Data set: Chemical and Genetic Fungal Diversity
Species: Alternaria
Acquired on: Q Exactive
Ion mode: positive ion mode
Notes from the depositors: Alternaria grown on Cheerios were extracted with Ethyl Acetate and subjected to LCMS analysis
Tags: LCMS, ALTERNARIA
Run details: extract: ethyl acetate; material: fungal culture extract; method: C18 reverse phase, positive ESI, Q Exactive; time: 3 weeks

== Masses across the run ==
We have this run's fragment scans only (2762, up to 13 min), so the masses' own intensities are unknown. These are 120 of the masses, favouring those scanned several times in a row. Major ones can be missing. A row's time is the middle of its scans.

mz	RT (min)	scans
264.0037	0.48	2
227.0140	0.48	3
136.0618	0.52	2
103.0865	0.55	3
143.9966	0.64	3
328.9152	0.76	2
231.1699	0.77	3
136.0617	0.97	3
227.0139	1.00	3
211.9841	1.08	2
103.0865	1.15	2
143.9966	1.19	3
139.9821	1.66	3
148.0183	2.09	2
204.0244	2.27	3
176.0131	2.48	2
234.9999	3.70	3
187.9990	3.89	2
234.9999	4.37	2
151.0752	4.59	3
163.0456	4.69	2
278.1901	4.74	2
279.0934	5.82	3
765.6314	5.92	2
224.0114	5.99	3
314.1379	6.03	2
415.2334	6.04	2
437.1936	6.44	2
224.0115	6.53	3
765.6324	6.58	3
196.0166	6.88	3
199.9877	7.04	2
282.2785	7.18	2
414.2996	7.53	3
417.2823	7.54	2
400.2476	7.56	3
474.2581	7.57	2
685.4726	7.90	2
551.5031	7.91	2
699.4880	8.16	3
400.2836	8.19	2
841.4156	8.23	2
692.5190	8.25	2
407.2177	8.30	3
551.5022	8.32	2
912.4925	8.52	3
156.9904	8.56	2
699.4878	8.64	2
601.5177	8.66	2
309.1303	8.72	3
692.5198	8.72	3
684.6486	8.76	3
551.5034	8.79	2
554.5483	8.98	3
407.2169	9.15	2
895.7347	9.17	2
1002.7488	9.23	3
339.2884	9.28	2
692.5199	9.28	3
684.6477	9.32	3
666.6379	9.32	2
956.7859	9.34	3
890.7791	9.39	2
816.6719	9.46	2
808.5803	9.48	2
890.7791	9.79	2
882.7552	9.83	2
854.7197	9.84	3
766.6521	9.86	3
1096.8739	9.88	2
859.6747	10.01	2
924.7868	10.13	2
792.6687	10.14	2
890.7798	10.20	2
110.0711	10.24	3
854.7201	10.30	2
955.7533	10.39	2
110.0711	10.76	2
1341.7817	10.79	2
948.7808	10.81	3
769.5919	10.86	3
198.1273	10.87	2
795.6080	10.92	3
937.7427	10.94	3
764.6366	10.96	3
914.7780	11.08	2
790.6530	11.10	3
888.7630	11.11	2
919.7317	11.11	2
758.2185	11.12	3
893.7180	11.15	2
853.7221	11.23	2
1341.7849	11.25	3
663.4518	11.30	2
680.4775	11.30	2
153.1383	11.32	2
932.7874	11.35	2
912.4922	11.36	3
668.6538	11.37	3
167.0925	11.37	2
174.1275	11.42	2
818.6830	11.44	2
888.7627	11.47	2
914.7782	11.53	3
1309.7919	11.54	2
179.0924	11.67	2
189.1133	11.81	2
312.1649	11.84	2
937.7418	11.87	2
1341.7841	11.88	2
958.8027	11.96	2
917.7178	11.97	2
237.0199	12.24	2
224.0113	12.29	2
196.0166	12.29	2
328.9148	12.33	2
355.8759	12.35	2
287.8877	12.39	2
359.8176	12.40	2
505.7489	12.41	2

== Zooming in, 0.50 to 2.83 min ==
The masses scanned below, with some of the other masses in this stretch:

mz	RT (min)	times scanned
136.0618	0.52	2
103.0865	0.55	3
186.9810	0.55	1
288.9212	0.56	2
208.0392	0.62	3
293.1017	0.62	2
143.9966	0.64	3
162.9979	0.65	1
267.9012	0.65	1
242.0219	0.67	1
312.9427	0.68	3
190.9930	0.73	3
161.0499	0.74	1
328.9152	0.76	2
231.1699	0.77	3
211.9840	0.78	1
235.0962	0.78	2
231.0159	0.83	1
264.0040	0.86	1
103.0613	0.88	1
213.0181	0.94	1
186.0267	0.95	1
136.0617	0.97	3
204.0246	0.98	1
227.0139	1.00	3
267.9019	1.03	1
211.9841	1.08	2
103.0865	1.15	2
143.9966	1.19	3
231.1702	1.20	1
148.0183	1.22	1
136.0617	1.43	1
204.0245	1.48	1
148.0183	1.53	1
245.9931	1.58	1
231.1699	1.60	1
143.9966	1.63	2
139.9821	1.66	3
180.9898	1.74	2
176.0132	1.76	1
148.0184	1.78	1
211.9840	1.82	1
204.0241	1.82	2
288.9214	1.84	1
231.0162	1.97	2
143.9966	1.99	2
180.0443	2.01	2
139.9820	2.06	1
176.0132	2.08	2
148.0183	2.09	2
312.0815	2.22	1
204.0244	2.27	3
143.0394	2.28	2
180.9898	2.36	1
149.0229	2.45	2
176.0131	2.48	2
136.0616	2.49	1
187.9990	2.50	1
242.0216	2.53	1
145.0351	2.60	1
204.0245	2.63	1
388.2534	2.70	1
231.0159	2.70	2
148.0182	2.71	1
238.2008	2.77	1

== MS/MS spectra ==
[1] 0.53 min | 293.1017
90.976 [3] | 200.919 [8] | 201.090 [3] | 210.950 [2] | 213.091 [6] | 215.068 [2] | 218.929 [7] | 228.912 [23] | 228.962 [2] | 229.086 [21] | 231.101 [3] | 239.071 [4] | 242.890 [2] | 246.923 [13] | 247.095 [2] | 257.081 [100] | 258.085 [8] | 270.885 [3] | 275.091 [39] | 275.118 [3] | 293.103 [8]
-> Likely Altenuene, COc1cc(O)c2c(c1)C1=CC(O)C(O)CC1(C)OC2=O (C15H16O6, [M+H]+). (p = 0.81).
Ranked candidates for C15H16O6 [M+H]+:
Altenuene, COc1cc(O)c2c(c1)C1=CC(O)C(O)CC1(C)OC2=O 81%
other 19%
Assigned peaks:
m/z 213.091 C14H13O2+ (CH4O4 lost)
m/z 229.086 C14H13O3+ (CH2O2 + H2O lost)
m/z 257.081 C15H13O4+ (2 H2O lost)
m/z 275.091 C15H15O5+ (H2O lost)
m/z 293.103 precursor

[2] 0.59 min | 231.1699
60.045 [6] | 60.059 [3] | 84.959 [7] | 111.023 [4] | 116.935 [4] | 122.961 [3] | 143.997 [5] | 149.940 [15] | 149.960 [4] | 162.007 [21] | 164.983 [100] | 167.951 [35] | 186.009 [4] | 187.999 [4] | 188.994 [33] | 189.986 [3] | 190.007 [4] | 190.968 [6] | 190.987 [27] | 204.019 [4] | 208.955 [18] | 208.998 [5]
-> Ion formula probably C11H23N2O3+. This scan alone may not settle the call. Some main peaks are unassigned, so the spectrum may be mixed.

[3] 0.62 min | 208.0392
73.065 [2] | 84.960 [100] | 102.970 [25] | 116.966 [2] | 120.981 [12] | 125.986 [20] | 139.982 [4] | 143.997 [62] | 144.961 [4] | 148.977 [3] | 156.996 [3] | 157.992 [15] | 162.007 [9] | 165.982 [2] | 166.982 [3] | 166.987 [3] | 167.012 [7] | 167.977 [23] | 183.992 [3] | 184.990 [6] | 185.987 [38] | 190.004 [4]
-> Likely calcium adduct ion: CaC7H10N3O2+. (p = 0.63)

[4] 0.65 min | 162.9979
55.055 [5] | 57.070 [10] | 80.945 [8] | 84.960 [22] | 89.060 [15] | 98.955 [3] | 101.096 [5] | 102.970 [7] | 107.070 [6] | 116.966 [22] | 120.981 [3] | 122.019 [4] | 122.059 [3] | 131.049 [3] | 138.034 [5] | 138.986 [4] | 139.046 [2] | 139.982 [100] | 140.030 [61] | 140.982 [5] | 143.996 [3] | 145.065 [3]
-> Likely inorganic or metal-containing ion. (p = 0.80)

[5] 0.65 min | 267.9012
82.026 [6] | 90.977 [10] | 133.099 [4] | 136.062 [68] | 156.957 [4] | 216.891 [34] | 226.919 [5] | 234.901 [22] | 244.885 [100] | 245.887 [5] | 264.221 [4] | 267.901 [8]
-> Likely inorganic or metal-containing ion. (p = 0.80)

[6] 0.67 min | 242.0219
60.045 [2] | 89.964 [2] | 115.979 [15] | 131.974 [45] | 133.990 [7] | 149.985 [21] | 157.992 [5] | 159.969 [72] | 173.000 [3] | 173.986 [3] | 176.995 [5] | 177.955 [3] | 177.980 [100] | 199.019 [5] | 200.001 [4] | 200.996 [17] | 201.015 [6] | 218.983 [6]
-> Likely inorganic or metal-containing ion. (p = 0.80)

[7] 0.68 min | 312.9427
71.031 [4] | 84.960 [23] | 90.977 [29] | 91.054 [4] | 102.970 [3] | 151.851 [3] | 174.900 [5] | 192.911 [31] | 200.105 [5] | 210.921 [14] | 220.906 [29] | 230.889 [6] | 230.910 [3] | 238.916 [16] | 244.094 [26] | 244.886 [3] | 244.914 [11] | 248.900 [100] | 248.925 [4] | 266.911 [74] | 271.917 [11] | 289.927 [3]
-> Likely inorganic or metal-containing ion. (p = 0.80)

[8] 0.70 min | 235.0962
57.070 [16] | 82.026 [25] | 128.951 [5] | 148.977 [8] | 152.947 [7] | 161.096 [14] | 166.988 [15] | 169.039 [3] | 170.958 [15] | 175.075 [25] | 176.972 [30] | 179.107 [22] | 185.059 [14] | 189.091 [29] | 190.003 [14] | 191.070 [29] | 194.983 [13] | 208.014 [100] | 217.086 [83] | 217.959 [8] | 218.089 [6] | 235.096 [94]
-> Likely formula C13H14O4 ([M+H]+, ion C13H15O4+). (p = 0.80).
Assigned peaks:
m/z 57.070 C4H9+ (C9H6O4 lost)
m/z 161.096 C11H13O+ (C2H2O3 lost)
m/z 175.075 C11H11O2+ (C2H4O2 lost)
m/z 179.107 C11H15O2+ (C2O2 lost)
m/z 185.059 C12H9O2+
m/z 189.091 C12H13O2+ (CH2O2 lost)
m/z 191.070 C11H11O3+ (C2H4O lost)
m/z 217.086 C13H13O3+ (H2O lost)
m/z 235.096 precursor

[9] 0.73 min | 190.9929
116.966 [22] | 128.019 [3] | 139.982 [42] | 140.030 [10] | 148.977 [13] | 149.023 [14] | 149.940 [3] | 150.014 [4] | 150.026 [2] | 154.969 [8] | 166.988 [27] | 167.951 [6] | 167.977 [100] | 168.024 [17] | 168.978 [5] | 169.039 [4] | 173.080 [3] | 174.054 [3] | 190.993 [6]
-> Likely inorganic or metal-containing ion. (p = 0.80)

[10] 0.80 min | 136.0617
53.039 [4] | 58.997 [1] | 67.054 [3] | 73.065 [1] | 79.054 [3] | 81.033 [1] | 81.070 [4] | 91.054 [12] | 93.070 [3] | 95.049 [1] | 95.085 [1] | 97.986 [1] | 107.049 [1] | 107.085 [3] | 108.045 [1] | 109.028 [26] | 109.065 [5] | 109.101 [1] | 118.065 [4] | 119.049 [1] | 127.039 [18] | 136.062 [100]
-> Ion formula probably C5H6N5+.

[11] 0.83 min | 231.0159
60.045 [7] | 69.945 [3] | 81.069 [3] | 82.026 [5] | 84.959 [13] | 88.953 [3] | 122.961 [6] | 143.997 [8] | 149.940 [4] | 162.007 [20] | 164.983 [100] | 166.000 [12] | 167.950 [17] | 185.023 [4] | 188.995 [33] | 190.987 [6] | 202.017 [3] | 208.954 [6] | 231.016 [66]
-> Likely inorganic or metal-containing ion. (p = 0.80)

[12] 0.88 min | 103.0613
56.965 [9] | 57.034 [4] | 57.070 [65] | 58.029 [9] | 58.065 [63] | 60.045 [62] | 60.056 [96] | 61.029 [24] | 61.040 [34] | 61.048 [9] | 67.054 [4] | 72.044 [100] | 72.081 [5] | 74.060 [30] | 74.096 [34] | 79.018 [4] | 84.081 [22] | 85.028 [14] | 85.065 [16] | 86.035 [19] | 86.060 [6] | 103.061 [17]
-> Ion formula C2H7N4O+; adduct and structure open.

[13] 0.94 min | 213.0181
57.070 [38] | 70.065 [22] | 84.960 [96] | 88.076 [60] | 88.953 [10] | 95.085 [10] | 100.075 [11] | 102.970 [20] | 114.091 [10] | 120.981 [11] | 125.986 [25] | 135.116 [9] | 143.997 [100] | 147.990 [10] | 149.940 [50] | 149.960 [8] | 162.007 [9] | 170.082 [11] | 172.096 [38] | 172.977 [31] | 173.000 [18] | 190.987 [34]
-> Likely calcium adduct ion: CaC6H9N2O4+. (p = 0.52)

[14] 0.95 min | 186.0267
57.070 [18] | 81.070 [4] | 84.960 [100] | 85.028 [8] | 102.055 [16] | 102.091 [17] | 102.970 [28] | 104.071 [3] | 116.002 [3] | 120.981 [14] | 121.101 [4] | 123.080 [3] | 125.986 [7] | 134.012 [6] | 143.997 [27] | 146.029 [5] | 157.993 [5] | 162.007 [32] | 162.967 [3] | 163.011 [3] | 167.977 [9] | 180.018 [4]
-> Likely inorganic or metal-containing ion. (p = 0.80)

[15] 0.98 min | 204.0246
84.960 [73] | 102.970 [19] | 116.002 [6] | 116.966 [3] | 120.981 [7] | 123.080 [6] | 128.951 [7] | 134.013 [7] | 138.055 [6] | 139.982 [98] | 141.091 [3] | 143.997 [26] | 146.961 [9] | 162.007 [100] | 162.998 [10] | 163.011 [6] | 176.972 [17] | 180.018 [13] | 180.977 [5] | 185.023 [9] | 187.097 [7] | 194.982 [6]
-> No annotation.

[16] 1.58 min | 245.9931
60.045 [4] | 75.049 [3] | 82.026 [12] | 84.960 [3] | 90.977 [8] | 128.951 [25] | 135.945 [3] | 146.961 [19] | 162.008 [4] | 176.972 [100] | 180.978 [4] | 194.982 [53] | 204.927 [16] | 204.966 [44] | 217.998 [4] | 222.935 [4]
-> Likely inorganic or metal-containing ion. (p = 0.80)

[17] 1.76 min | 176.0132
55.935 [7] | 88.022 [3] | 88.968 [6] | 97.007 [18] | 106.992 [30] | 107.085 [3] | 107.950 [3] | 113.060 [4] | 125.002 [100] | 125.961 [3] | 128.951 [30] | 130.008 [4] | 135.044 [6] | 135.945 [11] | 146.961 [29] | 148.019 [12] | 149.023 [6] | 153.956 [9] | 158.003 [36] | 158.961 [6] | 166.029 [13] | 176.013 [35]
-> Precursor loses H2O to 158.003, CO to 148.019.

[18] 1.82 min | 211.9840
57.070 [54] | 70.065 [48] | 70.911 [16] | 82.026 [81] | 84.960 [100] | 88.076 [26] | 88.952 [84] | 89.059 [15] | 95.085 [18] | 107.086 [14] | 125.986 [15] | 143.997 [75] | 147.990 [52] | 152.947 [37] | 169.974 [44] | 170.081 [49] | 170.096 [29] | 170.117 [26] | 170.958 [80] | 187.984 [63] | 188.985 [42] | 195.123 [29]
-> Precursor loses C2H2O to 169.974.

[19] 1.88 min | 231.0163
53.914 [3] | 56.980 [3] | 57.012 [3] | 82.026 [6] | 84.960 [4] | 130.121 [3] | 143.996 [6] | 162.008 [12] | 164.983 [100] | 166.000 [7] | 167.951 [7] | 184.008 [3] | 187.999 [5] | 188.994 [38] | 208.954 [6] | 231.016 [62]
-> Likely inorganic or metal-containing ion. (p = 0.80)

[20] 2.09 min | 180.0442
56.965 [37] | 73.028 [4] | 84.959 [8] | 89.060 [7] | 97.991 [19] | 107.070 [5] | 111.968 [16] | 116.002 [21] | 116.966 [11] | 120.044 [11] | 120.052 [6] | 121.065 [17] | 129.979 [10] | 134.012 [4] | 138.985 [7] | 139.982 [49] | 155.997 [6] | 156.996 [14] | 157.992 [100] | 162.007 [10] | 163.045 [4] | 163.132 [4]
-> Low-mass fragments fit 89.060 C4H9O2+.

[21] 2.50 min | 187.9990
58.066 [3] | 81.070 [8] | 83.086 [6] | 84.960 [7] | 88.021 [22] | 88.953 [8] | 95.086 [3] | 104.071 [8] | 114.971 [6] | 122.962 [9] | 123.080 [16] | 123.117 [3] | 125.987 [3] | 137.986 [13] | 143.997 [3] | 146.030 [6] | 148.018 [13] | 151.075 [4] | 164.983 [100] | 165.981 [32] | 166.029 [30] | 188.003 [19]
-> Likely calcium adduct ion: CaC6H7NO2Na+. (p = 0.54)

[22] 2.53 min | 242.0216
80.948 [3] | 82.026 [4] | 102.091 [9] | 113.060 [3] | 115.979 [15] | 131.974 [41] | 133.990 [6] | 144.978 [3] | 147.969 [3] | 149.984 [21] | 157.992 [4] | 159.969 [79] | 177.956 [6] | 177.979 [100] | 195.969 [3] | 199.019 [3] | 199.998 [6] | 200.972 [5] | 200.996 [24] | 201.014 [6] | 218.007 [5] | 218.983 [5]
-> Likely inorganic or metal-containing ion. (p = 0.80)

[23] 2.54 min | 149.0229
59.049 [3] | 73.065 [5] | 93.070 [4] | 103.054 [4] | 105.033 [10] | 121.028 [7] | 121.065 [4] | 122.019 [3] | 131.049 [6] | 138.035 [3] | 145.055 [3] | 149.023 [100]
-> Ion formula probably C8H5O3+. Possibly formed in the source.

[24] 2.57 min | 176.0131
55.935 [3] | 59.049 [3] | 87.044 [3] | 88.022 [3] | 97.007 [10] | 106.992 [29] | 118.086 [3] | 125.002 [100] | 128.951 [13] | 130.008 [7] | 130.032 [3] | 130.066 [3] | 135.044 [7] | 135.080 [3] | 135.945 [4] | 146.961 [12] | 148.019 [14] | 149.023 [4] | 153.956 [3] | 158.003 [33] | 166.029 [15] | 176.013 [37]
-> Precursor loses H2O to 158.003, CO to 148.019.

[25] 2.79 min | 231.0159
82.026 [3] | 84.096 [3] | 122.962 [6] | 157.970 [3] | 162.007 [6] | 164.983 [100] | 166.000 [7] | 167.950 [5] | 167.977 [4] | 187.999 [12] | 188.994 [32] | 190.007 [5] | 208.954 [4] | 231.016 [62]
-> Likely inorganic or metal-containing ion. (p = 0.80)

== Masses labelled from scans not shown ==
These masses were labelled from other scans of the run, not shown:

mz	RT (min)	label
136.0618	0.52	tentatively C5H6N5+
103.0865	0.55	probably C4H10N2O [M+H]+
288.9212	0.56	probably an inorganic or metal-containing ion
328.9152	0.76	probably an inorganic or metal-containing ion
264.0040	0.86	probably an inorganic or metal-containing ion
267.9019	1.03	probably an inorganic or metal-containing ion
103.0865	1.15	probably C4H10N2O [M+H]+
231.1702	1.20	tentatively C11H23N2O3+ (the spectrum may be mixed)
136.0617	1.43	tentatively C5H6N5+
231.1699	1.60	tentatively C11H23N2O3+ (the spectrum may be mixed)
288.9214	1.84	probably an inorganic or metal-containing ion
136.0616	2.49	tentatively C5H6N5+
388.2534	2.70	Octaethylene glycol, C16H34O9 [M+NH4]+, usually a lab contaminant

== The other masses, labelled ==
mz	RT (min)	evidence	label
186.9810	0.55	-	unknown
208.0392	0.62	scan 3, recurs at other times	probably a calcium adduct ion (perhaps background, or a peak's tail)
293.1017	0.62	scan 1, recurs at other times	likely Altenuene, C15H16O6 [M+H]+ (perhaps background, or a peak's tail)
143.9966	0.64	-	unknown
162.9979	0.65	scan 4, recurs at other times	probably an inorganic or metal-containing ion (perhaps background, or a peak's tail)
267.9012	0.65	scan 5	probably an inorganic or metal-containing ion
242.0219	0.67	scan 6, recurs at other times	probably an inorganic or metal-containing ion (perhaps background, or a peak's tail)
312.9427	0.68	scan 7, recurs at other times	probably an inorganic or metal-containing ion (perhaps background, or a peak's tail)
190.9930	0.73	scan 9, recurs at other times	probably an inorganic or metal-containing ion (perhaps background, or a peak's tail)
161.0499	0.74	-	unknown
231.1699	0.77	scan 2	tentatively C11H23N2O3+ (the spectrum may be mixed)
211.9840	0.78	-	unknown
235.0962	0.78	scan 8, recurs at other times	probably C13H14O4 [M+H]+ (perhaps background, or a peak's tail)
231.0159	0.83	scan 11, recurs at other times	probably an inorganic or metal-containing ion (perhaps background, or a peak's tail)
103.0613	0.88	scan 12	probably C2H7N4O+
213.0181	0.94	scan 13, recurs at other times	probably a calcium adduct ion (perhaps background, or a peak's tail)
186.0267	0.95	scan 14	probably an inorganic or metal-containing ion
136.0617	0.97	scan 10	tentatively C5H6N5+
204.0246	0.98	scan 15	unknown
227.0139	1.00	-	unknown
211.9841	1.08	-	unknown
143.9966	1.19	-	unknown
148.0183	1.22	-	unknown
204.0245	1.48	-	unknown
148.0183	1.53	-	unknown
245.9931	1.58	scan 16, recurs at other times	probably an inorganic or metal-containing ion (perhaps background, or a peak's tail)
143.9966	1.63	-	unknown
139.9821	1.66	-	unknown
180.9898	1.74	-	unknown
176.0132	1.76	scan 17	unknown
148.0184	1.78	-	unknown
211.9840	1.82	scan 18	unknown
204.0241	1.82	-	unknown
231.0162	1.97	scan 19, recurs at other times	probably an inorganic or metal-containing ion (perhaps background, or a peak's tail)
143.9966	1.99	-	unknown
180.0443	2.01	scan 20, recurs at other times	unknown (perhaps background, or a peak's tail)
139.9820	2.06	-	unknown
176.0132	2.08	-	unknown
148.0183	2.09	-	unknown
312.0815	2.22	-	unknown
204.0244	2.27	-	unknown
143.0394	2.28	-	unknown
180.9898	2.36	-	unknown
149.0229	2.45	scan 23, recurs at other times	tentatively C8H5O3+ (perhaps background, or a peak's tail)
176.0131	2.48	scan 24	unknown
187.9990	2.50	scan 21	probably a calcium adduct ion
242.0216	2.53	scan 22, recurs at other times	probably an inorganic or metal-containing ion (perhaps background, or a peak's tail)
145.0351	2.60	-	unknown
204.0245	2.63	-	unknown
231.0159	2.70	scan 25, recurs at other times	probably an inorganic or metal-containing ion (perhaps background, or a peak's tail)
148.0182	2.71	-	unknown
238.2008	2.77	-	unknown